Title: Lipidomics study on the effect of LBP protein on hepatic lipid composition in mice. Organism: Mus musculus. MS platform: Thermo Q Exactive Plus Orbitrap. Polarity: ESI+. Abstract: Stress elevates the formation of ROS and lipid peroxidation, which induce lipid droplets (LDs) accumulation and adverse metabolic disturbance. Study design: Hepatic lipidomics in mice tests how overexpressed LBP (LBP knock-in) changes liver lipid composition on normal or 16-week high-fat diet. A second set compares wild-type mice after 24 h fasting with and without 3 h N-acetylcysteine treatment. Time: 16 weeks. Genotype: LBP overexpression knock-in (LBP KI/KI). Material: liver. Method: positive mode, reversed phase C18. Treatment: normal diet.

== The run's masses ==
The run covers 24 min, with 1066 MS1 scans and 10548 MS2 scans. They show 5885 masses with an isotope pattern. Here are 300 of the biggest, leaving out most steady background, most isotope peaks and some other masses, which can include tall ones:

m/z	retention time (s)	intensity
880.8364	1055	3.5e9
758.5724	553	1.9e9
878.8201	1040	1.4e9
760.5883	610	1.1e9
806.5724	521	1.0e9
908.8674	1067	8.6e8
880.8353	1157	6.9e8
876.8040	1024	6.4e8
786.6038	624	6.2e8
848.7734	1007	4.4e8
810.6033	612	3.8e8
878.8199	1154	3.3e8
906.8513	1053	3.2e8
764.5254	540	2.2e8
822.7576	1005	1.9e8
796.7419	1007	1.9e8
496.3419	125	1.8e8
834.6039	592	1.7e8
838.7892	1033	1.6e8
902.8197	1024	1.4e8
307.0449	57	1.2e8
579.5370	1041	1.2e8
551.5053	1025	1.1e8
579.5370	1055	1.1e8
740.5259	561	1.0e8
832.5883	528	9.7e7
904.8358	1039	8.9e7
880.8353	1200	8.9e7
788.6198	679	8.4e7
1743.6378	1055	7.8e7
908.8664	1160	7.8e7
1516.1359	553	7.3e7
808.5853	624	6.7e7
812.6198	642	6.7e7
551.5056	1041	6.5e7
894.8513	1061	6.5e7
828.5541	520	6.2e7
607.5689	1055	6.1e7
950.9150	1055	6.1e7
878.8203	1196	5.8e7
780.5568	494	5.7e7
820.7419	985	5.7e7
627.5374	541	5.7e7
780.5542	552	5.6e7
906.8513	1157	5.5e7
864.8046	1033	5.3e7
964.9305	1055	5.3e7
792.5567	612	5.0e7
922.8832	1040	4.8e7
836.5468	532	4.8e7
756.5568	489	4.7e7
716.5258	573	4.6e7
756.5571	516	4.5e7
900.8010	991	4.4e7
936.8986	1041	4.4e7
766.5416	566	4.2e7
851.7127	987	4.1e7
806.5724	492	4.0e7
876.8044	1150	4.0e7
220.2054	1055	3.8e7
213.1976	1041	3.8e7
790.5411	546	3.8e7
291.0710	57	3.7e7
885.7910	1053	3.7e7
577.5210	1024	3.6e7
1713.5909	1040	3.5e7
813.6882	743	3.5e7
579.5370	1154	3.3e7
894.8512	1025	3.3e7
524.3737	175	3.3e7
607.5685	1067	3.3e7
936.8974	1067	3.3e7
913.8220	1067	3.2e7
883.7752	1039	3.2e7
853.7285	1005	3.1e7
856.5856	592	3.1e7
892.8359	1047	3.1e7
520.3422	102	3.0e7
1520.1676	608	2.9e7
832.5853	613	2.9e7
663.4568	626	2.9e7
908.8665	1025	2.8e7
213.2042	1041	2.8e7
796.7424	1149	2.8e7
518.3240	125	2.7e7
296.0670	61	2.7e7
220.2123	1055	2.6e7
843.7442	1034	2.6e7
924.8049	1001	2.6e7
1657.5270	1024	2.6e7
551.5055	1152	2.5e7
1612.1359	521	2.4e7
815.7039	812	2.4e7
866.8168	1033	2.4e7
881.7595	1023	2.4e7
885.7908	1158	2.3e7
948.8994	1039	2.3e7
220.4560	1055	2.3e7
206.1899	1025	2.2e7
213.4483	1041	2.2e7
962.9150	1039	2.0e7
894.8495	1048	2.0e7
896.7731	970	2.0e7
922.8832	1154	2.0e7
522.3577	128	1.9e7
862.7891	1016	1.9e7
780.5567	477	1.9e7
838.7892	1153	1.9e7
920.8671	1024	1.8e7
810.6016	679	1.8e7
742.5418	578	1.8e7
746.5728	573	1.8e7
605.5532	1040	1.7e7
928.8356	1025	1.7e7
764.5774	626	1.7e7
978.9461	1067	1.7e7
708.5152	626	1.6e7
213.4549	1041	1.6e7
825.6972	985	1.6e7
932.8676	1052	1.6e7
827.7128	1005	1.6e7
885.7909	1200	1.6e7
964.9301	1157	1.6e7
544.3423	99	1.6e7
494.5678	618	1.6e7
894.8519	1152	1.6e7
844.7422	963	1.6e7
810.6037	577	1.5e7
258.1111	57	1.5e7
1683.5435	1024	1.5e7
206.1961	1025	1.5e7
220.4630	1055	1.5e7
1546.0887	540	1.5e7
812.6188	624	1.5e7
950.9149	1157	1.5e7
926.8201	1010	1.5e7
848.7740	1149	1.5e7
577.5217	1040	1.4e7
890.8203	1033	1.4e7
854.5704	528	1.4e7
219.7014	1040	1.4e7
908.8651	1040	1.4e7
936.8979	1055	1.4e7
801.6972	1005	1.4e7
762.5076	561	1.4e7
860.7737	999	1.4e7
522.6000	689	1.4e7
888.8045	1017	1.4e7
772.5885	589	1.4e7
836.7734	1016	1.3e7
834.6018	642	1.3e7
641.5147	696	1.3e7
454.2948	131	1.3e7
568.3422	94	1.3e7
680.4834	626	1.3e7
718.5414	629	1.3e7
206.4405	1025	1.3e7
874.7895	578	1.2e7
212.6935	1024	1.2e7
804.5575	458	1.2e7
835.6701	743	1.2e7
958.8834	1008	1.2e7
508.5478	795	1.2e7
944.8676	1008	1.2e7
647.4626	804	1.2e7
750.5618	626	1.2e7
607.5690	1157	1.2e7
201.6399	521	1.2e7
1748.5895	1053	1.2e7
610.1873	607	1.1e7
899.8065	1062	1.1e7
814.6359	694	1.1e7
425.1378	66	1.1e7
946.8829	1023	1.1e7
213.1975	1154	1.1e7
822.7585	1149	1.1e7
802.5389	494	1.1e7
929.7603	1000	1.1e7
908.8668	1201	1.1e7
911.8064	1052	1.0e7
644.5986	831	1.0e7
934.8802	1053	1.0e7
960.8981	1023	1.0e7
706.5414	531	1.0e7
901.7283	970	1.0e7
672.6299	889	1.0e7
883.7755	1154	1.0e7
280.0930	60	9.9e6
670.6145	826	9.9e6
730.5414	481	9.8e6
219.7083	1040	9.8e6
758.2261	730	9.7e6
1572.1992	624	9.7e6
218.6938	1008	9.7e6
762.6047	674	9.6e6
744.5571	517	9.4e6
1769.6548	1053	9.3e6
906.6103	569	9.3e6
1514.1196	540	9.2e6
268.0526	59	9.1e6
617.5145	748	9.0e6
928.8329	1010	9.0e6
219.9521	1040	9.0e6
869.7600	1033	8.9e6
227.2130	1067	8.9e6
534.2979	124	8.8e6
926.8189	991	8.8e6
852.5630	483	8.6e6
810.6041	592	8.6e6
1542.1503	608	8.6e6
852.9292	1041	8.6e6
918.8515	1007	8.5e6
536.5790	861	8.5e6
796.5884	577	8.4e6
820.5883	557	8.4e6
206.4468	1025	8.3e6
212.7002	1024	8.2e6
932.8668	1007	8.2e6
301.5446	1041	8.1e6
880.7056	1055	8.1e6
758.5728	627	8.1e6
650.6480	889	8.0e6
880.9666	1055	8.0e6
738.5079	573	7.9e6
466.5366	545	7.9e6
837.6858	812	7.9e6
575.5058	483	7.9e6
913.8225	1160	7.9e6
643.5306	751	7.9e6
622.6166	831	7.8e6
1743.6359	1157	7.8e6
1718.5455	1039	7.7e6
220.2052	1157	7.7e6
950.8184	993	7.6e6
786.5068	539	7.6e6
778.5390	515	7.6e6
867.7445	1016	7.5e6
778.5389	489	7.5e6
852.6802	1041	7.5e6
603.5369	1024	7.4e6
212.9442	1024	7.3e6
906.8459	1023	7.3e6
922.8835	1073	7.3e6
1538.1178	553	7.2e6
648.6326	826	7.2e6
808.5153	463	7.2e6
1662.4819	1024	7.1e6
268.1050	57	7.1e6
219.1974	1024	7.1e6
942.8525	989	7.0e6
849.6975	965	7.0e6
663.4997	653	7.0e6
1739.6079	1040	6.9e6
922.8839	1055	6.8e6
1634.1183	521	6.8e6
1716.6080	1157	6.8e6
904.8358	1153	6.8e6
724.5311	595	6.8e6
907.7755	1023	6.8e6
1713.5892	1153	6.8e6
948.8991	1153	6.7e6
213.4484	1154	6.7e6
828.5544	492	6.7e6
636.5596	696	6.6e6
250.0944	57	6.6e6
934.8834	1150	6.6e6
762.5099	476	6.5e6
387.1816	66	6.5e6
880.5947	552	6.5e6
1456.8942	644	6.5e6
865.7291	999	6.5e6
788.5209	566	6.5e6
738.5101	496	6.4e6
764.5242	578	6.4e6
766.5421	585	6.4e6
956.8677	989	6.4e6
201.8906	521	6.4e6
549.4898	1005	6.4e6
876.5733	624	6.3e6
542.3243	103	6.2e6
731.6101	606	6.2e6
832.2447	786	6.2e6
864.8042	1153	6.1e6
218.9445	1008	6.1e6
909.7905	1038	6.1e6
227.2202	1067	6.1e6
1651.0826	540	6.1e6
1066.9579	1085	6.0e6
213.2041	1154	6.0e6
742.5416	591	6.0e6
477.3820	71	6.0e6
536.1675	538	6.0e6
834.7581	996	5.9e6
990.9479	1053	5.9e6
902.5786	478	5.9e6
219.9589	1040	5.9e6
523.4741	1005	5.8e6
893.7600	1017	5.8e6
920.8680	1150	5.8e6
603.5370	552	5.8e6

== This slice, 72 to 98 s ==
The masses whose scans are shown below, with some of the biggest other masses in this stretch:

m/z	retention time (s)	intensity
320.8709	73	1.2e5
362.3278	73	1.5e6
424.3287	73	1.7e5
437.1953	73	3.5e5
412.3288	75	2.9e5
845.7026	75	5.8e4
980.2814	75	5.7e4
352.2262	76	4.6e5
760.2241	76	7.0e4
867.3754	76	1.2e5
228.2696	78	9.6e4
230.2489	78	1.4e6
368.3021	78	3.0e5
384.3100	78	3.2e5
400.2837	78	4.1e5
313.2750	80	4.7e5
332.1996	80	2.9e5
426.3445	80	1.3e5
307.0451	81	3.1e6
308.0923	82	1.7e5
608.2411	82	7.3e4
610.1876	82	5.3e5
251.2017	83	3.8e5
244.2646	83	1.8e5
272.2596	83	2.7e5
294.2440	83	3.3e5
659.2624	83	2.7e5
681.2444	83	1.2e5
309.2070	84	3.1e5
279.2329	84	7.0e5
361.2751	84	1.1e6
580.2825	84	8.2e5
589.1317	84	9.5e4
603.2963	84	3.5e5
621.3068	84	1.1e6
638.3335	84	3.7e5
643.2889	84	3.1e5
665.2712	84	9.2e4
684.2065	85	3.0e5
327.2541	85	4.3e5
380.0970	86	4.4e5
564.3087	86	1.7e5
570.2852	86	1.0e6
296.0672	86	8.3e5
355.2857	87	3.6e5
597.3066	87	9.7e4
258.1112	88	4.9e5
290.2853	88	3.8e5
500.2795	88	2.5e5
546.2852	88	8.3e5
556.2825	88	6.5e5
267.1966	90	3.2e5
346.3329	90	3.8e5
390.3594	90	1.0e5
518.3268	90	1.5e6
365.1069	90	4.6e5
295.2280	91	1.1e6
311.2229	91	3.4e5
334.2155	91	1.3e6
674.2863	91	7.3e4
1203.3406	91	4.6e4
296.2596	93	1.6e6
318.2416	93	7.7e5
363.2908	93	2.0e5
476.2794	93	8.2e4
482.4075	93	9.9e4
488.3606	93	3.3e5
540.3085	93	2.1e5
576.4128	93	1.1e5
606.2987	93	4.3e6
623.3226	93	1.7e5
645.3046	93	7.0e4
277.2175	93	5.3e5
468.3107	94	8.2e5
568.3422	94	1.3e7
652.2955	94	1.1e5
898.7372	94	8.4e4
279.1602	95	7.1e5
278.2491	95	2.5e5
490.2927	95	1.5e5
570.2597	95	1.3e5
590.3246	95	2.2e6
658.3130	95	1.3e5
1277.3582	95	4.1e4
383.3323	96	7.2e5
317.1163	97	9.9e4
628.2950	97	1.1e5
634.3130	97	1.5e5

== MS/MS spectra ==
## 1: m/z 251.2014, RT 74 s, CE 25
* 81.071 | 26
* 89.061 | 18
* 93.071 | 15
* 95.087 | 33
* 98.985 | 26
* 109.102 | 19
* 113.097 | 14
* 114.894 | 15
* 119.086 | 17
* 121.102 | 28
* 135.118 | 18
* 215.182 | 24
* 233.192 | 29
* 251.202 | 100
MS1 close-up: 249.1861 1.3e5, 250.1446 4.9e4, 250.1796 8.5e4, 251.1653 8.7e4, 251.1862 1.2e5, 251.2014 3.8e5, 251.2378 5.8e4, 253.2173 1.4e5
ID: Composition C16H27O2+; not identified further. Confidence 1.00.

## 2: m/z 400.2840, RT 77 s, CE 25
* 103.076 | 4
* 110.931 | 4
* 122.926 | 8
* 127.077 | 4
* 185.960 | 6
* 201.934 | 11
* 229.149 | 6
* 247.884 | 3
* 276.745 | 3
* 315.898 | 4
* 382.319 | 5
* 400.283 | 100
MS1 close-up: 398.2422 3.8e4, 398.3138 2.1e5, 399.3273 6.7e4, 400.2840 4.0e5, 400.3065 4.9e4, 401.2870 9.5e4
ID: Composition C20H43KNO4+; not identified further. Another ion of the same compound would help confirm this.

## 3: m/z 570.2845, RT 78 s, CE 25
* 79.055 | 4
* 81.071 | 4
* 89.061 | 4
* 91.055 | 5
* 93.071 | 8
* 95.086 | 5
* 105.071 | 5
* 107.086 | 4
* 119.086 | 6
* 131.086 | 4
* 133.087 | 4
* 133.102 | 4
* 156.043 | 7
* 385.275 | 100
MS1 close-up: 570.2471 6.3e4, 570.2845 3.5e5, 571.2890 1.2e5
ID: [M+H]+ of C28H44NO9P. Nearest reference: LPS 22:6; the fit is partial.

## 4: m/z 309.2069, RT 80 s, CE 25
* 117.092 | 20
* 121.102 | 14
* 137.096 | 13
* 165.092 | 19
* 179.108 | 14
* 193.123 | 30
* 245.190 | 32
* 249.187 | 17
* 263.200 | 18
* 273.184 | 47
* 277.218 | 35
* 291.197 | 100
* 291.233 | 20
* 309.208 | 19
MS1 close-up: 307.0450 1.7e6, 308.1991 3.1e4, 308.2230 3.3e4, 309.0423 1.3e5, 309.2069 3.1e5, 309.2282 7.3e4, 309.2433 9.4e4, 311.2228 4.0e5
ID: Mass differences fit H2O to 291.197, C2H4O2 to 249.187. Assigned ions: 193.123 C12H17O2+, 117.092 C6H13O2+. Composition C18H29O4+; not identified further.

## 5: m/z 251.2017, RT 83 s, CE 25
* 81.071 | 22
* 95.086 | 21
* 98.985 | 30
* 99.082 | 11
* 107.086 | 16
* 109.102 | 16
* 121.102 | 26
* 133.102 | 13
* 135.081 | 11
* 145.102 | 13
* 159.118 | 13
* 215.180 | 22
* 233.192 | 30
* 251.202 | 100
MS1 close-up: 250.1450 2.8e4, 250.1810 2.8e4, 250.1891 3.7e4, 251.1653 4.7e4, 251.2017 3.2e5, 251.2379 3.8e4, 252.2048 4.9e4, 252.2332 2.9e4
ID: Assigned ions: 233.192 C16H25O+, 121.102 C9H13+, 109.102 C8H13+, 107.086 C8H11+, 95.086 C7H11+, 81.071 C6H9+. Composition C16H27O2+; not identified further. Confidence 1.00.

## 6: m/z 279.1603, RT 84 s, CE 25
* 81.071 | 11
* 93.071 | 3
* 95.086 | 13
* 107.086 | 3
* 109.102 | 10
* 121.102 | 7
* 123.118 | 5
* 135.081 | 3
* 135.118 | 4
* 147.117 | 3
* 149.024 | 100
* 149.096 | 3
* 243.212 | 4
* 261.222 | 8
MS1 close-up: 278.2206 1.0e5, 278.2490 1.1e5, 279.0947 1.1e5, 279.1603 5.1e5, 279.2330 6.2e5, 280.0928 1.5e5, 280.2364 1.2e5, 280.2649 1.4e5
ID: Ion C16H23O4+, likely [M+H]+ of C16H22O4; structure open. Confidence 0.95. The spectrum may be mixed.

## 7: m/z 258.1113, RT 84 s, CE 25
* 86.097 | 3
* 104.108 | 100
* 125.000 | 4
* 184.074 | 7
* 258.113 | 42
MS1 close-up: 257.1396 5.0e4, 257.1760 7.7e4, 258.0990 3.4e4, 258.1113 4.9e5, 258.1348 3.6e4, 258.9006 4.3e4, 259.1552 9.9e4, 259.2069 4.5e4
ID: Low-mass fragments fit 104.108 C5H14NO+. Tentative formulas, best first: C8H21NO6P+ 0.83. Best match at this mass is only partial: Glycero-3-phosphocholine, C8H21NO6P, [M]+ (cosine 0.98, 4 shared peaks).

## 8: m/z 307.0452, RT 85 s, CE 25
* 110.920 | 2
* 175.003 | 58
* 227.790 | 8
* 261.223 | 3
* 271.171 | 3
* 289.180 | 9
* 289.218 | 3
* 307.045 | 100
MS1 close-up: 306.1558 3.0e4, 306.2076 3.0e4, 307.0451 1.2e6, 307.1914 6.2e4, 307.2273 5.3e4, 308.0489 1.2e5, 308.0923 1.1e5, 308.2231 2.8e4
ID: Mass differences fit C5H8O4 to 175.003. Tentative formulas, best first: C8H12N4O7P+ 0.19. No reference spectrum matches.

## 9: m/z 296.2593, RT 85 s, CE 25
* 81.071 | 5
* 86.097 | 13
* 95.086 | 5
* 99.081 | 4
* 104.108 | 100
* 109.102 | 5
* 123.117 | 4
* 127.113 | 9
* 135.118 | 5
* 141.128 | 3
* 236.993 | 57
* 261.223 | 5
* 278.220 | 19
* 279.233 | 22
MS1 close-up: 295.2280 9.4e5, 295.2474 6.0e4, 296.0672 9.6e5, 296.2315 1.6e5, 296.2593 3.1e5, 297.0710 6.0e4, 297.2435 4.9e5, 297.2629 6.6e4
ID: Fragments: 261.223 C18H29O+, 127.113 C8H15O+, 109.102 C8H13+, 81.071 C6H9+. Composition C18H34NO2+; not identified further. Confidence 0.97.

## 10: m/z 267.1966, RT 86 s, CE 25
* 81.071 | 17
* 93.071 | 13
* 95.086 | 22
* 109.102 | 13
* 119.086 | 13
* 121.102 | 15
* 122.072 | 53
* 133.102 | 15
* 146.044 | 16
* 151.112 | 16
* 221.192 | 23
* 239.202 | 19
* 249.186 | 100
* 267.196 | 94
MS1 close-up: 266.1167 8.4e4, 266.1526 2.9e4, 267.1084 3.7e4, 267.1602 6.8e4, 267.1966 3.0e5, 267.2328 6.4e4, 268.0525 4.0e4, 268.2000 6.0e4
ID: Mass differences fit CO to 239.202, CH2O2 to 221.192. Composition C16H27O3+; not identified further. Confidence 1.00.

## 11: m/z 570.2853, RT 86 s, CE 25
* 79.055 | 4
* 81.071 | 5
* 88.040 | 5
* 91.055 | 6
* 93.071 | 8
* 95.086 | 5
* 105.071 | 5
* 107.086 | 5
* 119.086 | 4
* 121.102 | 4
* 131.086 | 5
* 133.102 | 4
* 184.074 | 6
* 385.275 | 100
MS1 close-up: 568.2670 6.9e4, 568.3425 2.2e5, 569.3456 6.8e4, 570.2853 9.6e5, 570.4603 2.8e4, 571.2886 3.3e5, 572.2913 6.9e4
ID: LPS 22:6, C28H44NO9P, [M+H]+ (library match).

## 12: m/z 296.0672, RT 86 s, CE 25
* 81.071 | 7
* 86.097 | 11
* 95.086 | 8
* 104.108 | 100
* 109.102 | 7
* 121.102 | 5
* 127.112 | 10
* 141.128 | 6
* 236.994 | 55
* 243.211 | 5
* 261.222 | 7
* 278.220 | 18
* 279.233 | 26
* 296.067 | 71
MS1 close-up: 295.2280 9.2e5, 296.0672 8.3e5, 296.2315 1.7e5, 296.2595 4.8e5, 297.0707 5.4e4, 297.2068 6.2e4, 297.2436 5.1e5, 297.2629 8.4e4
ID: Mass differences fit C3H9N to 236.994. Likely Glycero-3-phosphocholine, C[N+](C)(C)CCOP(=O)([O-])OCC(O)CO (C8H20NO6P, [M+K]+). Another ion of the same compound would help confirm this. Confidence 0.85.

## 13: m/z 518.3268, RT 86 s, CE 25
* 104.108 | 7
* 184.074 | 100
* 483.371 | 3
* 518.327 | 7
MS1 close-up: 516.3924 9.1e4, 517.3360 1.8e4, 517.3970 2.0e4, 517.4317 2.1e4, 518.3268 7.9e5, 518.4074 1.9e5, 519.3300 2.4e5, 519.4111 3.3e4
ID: Fragments are those of a lysophosphatidylcholine. Mass fits LPC 18:3, C26H48NO7P, as [M+H]+.

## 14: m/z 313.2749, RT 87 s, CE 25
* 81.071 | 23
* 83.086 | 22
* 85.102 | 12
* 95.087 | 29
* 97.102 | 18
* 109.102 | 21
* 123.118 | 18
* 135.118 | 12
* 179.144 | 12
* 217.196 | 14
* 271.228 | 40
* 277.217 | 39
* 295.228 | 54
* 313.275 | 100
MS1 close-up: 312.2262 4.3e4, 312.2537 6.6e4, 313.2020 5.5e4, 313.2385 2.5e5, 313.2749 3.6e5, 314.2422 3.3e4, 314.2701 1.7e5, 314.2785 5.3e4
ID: Mass differences fit C3H6 to 271.228. Assigned ions: 271.228 C16H31O3+, 95.087 C7H11+. Composition C19H37O3+; not identified further. May be an in-source fragment. Confidence 0.99.

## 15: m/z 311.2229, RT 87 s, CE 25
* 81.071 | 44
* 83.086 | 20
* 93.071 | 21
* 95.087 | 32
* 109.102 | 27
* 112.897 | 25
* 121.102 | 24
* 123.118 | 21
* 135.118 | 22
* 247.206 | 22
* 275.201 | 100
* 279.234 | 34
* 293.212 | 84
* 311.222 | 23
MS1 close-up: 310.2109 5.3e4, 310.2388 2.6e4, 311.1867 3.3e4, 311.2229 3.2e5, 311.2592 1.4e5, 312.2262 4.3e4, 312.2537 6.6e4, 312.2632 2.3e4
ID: Composition C18H31O4+; not identified further. Confidence 0.97.

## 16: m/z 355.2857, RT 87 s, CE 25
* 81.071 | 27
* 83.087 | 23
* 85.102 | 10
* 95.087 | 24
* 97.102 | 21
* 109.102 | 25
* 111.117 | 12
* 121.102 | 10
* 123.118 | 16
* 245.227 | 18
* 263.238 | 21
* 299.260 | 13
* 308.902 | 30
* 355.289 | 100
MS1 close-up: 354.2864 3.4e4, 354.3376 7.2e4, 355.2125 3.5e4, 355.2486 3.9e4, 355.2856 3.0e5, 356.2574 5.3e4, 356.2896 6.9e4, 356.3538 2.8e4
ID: Fragments: 109.102 C8H13+, 95.087 C7H11+, 83.087 C6H11+, 81.071 C6H9+. Composition C21H39O4+; not identified further. Confidence 0.99.

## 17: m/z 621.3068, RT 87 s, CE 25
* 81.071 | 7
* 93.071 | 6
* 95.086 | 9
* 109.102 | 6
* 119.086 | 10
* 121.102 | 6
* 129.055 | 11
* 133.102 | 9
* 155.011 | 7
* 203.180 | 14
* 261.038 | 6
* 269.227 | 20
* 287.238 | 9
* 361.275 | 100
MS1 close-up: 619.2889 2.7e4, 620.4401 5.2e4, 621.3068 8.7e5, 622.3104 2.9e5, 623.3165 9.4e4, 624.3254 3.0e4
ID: Assigned ions: 129.055 C6H9O3+, 119.086 C9H11+. Composition C29H50O12P+; not identified further.

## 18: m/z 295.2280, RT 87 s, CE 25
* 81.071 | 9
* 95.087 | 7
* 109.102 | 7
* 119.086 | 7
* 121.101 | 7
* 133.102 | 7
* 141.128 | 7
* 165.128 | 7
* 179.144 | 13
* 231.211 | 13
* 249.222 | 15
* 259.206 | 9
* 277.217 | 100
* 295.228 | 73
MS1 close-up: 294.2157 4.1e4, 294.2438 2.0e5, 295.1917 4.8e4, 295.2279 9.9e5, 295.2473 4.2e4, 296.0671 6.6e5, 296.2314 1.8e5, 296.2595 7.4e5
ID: Mass differences fit CH2O2 to 249.222. Peaks explained: 179.144 C12H19O+, 165.128 C11H17O+, 133.102 C10H13+, 109.102 C8H13+, 95.087 C7H11+, 81.071 C6H9+. Ion C18H31O3+, likely [M+H]+ of C18H30O3; structure open.

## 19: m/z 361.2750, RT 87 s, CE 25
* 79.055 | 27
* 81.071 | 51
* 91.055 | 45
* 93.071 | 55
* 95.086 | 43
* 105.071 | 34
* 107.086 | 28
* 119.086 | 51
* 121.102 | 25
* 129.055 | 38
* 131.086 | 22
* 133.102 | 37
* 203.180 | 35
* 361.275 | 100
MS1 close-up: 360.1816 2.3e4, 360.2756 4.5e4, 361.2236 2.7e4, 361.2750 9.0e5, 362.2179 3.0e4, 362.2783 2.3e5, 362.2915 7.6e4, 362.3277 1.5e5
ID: Composition C23H37O3+; not identified further. Confidence 1.00.

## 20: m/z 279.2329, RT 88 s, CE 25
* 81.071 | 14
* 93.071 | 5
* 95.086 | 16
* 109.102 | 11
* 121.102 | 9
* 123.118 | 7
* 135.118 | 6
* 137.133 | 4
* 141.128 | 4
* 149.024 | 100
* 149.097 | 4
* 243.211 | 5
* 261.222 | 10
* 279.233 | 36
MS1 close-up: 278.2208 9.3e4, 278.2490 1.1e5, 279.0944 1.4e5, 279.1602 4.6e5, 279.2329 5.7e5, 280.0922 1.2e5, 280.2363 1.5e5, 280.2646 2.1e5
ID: Composition C18H31O2+; not identified further. The spectrum may be mixed.

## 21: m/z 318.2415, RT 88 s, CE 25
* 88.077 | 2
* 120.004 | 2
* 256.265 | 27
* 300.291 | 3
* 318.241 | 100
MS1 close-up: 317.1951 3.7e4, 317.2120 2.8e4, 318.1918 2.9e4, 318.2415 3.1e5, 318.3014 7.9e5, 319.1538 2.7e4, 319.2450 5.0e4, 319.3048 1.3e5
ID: Comes out with scan 9, and the two masses fit one molecule, C18H33NO2, as [M+H]+ there and [M+Na]+ here. That would make the ion C18H33NNaO2+.

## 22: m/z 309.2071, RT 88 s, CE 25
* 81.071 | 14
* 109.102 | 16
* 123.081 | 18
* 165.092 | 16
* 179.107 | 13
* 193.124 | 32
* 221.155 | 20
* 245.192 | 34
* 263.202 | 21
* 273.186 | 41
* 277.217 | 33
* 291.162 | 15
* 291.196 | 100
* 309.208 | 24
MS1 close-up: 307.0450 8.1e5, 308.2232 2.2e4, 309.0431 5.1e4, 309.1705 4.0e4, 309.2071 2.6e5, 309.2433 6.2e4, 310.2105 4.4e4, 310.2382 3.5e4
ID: Mass differences fit 2 H2O to 273.186, CH2O2 to 263.202, CH2O2 + H2O to 245.192. Assigned product ions: 273.186 C18H25O2+, 263.202 C17H27O2+, 245.192 C17H25O+, 221.155 C14H21O2+, 193.124 C12H17O2+, 123.081 C8H11O+. Composition C18H29O4+; not identified further. Confidence 0.98.

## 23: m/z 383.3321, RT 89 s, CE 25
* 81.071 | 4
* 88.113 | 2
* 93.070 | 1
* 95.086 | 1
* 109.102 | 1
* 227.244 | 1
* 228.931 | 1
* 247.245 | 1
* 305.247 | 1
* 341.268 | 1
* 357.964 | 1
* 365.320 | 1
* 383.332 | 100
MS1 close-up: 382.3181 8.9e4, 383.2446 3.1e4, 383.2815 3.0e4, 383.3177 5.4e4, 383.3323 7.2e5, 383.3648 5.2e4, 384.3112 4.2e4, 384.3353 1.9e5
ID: Fragments: 95.086 C7H11+, 81.071 C6H9+. Composition C27H43O+; not identified further. Confidence 0.94.
Possible structures for C27H42O [M+H]+ (probability):
0.29 3,5-cholestadien-7-one, CC(C)CCCC(C)C1CCC2C3C(=O)C=C4C=CCCC4(C)C3CCC12C
0.08 CC(C)CCCC(C)C1CCC2C3C(C=O)=C4C=CCCC4(C)C3CCC12C
0.63 something else

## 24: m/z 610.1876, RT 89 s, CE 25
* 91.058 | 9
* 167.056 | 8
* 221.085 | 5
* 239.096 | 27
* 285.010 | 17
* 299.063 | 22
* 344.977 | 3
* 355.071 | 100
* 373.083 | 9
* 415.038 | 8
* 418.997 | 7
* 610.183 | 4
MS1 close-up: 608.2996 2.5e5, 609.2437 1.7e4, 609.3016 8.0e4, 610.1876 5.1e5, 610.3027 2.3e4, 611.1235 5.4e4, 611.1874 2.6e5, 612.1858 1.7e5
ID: Reads as siloxane background ion. Confidence 0.95.

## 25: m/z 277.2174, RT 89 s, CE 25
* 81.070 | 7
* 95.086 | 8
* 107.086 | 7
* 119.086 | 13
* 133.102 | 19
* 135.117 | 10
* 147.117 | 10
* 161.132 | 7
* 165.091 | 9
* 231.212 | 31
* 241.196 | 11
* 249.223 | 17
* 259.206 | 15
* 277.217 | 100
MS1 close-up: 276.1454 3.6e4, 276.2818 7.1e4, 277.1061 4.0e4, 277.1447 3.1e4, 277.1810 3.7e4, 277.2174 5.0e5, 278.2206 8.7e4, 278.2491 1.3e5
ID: Composition C18H29O2+; not identified further. Confidence 1.00.

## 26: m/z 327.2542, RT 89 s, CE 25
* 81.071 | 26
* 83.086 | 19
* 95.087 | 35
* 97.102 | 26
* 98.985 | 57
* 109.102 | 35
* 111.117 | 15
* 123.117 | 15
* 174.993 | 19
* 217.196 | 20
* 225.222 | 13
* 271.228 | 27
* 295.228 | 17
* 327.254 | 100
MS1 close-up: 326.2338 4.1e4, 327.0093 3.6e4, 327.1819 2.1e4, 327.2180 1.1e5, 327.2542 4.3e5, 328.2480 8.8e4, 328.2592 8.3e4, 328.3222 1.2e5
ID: Composition C19H35O4+; not identified further. A better scan would help confirm this. Confidence 0.95.

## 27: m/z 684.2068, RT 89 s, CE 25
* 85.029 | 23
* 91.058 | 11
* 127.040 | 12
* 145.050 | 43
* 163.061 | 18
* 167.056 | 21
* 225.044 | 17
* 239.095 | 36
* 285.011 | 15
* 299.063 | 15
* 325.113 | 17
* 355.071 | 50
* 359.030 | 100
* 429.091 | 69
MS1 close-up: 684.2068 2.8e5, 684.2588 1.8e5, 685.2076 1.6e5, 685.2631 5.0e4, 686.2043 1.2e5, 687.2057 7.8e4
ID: Reads as siloxane background ion. Confidence 0.95.

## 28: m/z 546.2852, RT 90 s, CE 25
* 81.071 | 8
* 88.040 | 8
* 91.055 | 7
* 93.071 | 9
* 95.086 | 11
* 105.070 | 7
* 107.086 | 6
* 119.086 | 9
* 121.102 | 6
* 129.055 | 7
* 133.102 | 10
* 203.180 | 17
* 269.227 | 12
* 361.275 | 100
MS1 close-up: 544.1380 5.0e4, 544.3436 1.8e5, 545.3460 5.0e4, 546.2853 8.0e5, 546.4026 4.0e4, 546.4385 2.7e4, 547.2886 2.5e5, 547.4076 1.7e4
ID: Composition C26H45NO9P+; not identified further.

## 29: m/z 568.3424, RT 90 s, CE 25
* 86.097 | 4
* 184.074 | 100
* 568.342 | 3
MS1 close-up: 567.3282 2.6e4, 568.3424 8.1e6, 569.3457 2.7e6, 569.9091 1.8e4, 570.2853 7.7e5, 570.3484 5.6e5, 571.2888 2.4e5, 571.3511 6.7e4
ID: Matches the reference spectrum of LPC 22:6: C30H50NO7P, ion [M+H]+.

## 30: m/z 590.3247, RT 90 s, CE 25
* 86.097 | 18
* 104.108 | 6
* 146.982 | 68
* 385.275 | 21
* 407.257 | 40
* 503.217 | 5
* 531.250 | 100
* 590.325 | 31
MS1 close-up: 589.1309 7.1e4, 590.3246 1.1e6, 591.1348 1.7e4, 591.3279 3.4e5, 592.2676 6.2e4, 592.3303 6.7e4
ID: Comes out with scan 29, and together they fit one molecule, C30H50NO7P, as [M+H]+ there and [M+Na]+ here. That would make the ion C30H50NNaO7P+.

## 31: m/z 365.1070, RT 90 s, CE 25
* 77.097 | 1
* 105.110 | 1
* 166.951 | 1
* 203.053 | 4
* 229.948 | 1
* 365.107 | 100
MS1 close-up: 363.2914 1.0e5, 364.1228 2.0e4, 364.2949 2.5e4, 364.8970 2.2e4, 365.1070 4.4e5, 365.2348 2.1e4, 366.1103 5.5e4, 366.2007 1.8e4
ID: Ion formula probably C12H22NaO11+.

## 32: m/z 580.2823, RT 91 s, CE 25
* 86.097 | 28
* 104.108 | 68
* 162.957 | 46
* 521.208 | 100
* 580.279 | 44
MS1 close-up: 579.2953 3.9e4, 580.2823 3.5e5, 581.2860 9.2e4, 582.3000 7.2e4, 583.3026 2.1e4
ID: Ion formula probably C28H48KNO7P+. Confidence 0.74.

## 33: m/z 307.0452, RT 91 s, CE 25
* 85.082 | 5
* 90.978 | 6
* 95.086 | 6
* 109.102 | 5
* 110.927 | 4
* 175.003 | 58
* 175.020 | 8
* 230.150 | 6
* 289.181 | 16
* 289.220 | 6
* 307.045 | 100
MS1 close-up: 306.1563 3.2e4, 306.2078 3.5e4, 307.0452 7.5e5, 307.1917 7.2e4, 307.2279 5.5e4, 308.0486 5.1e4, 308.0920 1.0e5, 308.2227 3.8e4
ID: Mass differences fit C5H8O4 to 175.003. Low-mass fragments fit 95.086 C7H11+. No formula scored well. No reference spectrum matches.

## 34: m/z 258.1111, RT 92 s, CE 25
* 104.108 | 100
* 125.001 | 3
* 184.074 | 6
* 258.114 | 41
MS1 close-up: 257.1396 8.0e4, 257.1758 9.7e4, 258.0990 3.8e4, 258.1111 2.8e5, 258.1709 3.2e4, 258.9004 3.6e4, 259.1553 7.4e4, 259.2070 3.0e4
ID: Low-mass fragments fit 104.108 C5H14NO+. Tentative formulas, best first: C8H21NO6P+ 0.37; C10H21KNO4+ 0.11. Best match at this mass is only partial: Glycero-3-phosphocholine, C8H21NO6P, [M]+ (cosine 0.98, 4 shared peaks).

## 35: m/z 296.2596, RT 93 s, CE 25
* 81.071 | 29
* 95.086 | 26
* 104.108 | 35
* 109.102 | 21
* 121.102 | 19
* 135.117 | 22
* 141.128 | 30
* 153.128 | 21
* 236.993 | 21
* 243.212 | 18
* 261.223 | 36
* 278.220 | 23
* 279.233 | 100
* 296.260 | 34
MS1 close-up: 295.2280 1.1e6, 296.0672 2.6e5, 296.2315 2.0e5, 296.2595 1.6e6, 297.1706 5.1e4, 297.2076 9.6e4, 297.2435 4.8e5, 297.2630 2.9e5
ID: Mass differences fit NH3 to 279.233, H2O + NH3 to 261.223. Composition C18H34NO2+; not identified further. Confidence 1.00.

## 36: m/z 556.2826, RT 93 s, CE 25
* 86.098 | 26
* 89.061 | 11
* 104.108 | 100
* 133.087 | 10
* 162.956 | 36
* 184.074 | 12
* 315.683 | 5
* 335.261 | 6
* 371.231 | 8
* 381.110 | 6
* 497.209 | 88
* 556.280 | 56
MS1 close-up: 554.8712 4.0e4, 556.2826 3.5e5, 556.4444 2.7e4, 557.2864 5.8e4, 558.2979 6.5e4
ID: Appears at about the same time as scan 13, and the two masses fit one molecule, C26H48NO7P, as [M+H]+ there and [M+K]+ here. Going by this scan only: Low-mass fragments fit 133.087 C6H13O3+, 104.108 C5H14NO+, 89.061 C4H9O2+, 86.098 C5H12N+. No formula scored well. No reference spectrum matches.

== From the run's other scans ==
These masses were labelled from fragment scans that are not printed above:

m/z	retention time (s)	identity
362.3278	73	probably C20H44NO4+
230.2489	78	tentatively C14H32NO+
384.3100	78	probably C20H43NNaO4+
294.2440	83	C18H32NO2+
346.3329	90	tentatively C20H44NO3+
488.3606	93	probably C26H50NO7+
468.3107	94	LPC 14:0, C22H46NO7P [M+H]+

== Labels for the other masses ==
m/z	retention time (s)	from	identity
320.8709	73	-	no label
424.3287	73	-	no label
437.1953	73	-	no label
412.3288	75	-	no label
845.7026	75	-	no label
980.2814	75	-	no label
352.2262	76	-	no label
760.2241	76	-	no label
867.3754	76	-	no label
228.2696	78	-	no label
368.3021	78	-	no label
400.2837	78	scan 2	probably C20H43KNO4+
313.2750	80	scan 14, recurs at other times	C19H37O3+ (perhaps background, or a peak's tail)
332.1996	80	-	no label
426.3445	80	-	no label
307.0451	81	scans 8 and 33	no label
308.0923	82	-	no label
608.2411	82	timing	probably [M+K]+ of the molecule that gives 570.2852 (putatively LPS 22:6)
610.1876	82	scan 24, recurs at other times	probably a siloxane background ion (perhaps background, or a peak's tail)
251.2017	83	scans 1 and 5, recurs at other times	C16H27O2+ (perhaps background, or a peak's tail)
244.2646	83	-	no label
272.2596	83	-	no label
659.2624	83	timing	probably [M+K]+ of the molecule that gives 621.3068 (C29H49O12P)
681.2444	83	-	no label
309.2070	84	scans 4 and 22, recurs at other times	probably C18H29O4+ (perhaps background, or a peak's tail)
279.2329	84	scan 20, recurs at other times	probably C18H31O2+ (the spectrum may be mixed) (perhaps background, or a peak's tail)
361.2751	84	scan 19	C23H37O3+
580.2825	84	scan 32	tentatively C28H48KNO7P+
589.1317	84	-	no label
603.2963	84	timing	probably [M+H-H2O]+ of the molecule that gives 621.3068 (C29H49O12P)
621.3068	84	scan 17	probably C29H50O12P+, which with 643.2889, 638.3335, 659.2624, 603.2963 and 665.2712 fits [M+H]+ of C29H49O12P
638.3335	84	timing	probably [M+NH4]+ of the molecule that gives 621.3068 (C29H49O12P)
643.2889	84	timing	probably [M+Na]+ of the molecule that gives 621.3068 (C29H49O12P)
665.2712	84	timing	probably [M+2Na-H]+ of the molecule that gives 621.3068 (C29H49O12P)
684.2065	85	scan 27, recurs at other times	probably a siloxane background ion (perhaps background, or a peak's tail)
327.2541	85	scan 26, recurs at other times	probably C19H35O4+ (perhaps background, or a peak's tail)
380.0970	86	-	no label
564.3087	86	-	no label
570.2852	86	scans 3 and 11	putatively LPS 22:6, C28H44NO9P [M+H]+
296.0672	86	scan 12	likely Glycero-3-phosphocholine, C8H20NO6P [M+K]+
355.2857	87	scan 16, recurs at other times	C21H39O4+ (perhaps background, or a peak's tail)
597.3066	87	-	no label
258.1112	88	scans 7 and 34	no label
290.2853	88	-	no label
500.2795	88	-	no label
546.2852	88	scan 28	probably C26H45NO9P+
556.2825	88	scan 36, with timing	probably [M+K]+ of the molecule that gives 518.3268 (LPC 18:3)
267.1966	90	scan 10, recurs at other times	C16H27O3+ (perhaps background, or a peak's tail)
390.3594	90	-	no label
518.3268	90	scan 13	LPC 18:3, C26H48NO7P [M+H]+
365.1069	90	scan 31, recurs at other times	tentatively C12H22NaO11+ (perhaps background, or a peak's tail)
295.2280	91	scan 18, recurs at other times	probably C18H30O3 [M+H]+ (perhaps background, or a peak's tail)
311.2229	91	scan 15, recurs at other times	C18H31O4+ (perhaps background, or a peak's tail)
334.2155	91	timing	probably [M+K]+ of the molecule that gives 296.2596 (C18H33NO2)
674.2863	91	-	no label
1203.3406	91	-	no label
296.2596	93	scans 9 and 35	C18H34NO2+, which with 318.2416 and 334.2155 fits [M+H]+ of C18H33NO2
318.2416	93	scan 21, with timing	probably [M+Na]+ of the molecule that gives 296.2596 (C18H33NO2)
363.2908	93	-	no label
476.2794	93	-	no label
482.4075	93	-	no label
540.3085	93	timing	probably [M+Na]+ of the molecule that gives 518.3268 (LPC 18:3)
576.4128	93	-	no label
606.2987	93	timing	probably [M+K]+ of the molecule that gives 568.3422 (putatively LPC 22:6)
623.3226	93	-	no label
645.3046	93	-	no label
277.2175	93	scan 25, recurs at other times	C18H29O2+ (perhaps background, or a peak's tail)
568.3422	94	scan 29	putatively LPC 22:6, C30H50NO7P [M+H]+
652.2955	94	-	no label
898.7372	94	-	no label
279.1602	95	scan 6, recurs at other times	probably C16H22O4 [M+H]+ (the spectrum may be mixed) (perhaps background, or a peak's tail)
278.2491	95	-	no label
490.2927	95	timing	probably [M+Na]+ of the molecule that gives 468.3107 (LPC 14:0)
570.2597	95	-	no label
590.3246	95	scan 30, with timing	probably [M+Na]+ of the molecule that gives 568.3422 (putatively LPC 22:6)
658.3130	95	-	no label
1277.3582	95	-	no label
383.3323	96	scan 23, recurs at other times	C27H43O+ (perhaps background, or a peak's tail)
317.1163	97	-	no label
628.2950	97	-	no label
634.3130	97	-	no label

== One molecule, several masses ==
- At 84 s, 6 masses probably come from one molecule, C29H49O12P: 621.3068 [M+H]+, 643.2889 [M+Na]+, 638.3335 [M+NH4]+, 659.2624 [M+K]+, 603.2963 [M+H-H2O]+ and 665.2712 [M+2Na-H]+.
- At 86 s, 2 masses probably come from one molecule, putatively LPS 22:6 (C28H44NO9P): 570.2852 [M+H]+ and 608.2411 [M+K]+.
- At 90 s, 3 masses probably come from one molecule, LPC 18:3 (C26H48NO7P): 518.3268 [M+H]+, 540.3085 [M+Na]+ and 556.2825 [M+K]+.
- At 93 s, 3 masses probably come from one molecule, C18H33NO2: 296.2596 [M+H]+, 318.2416 [M+Na]+ and 334.2155 [M+K]+.
- At 94 s, 3 masses probably come from one molecule, putatively LPC 22:6 (C30H50NO7P): 568.3422 [M+H]+, 590.3246 [M+Na]+ and 606.2987 [M+K]+.
- At 94 s, 2 masses probably come from one molecule, LPC 14:0 (C22H46NO7P): 468.3107 [M+H]+ and 490.2927 [M+Na]+.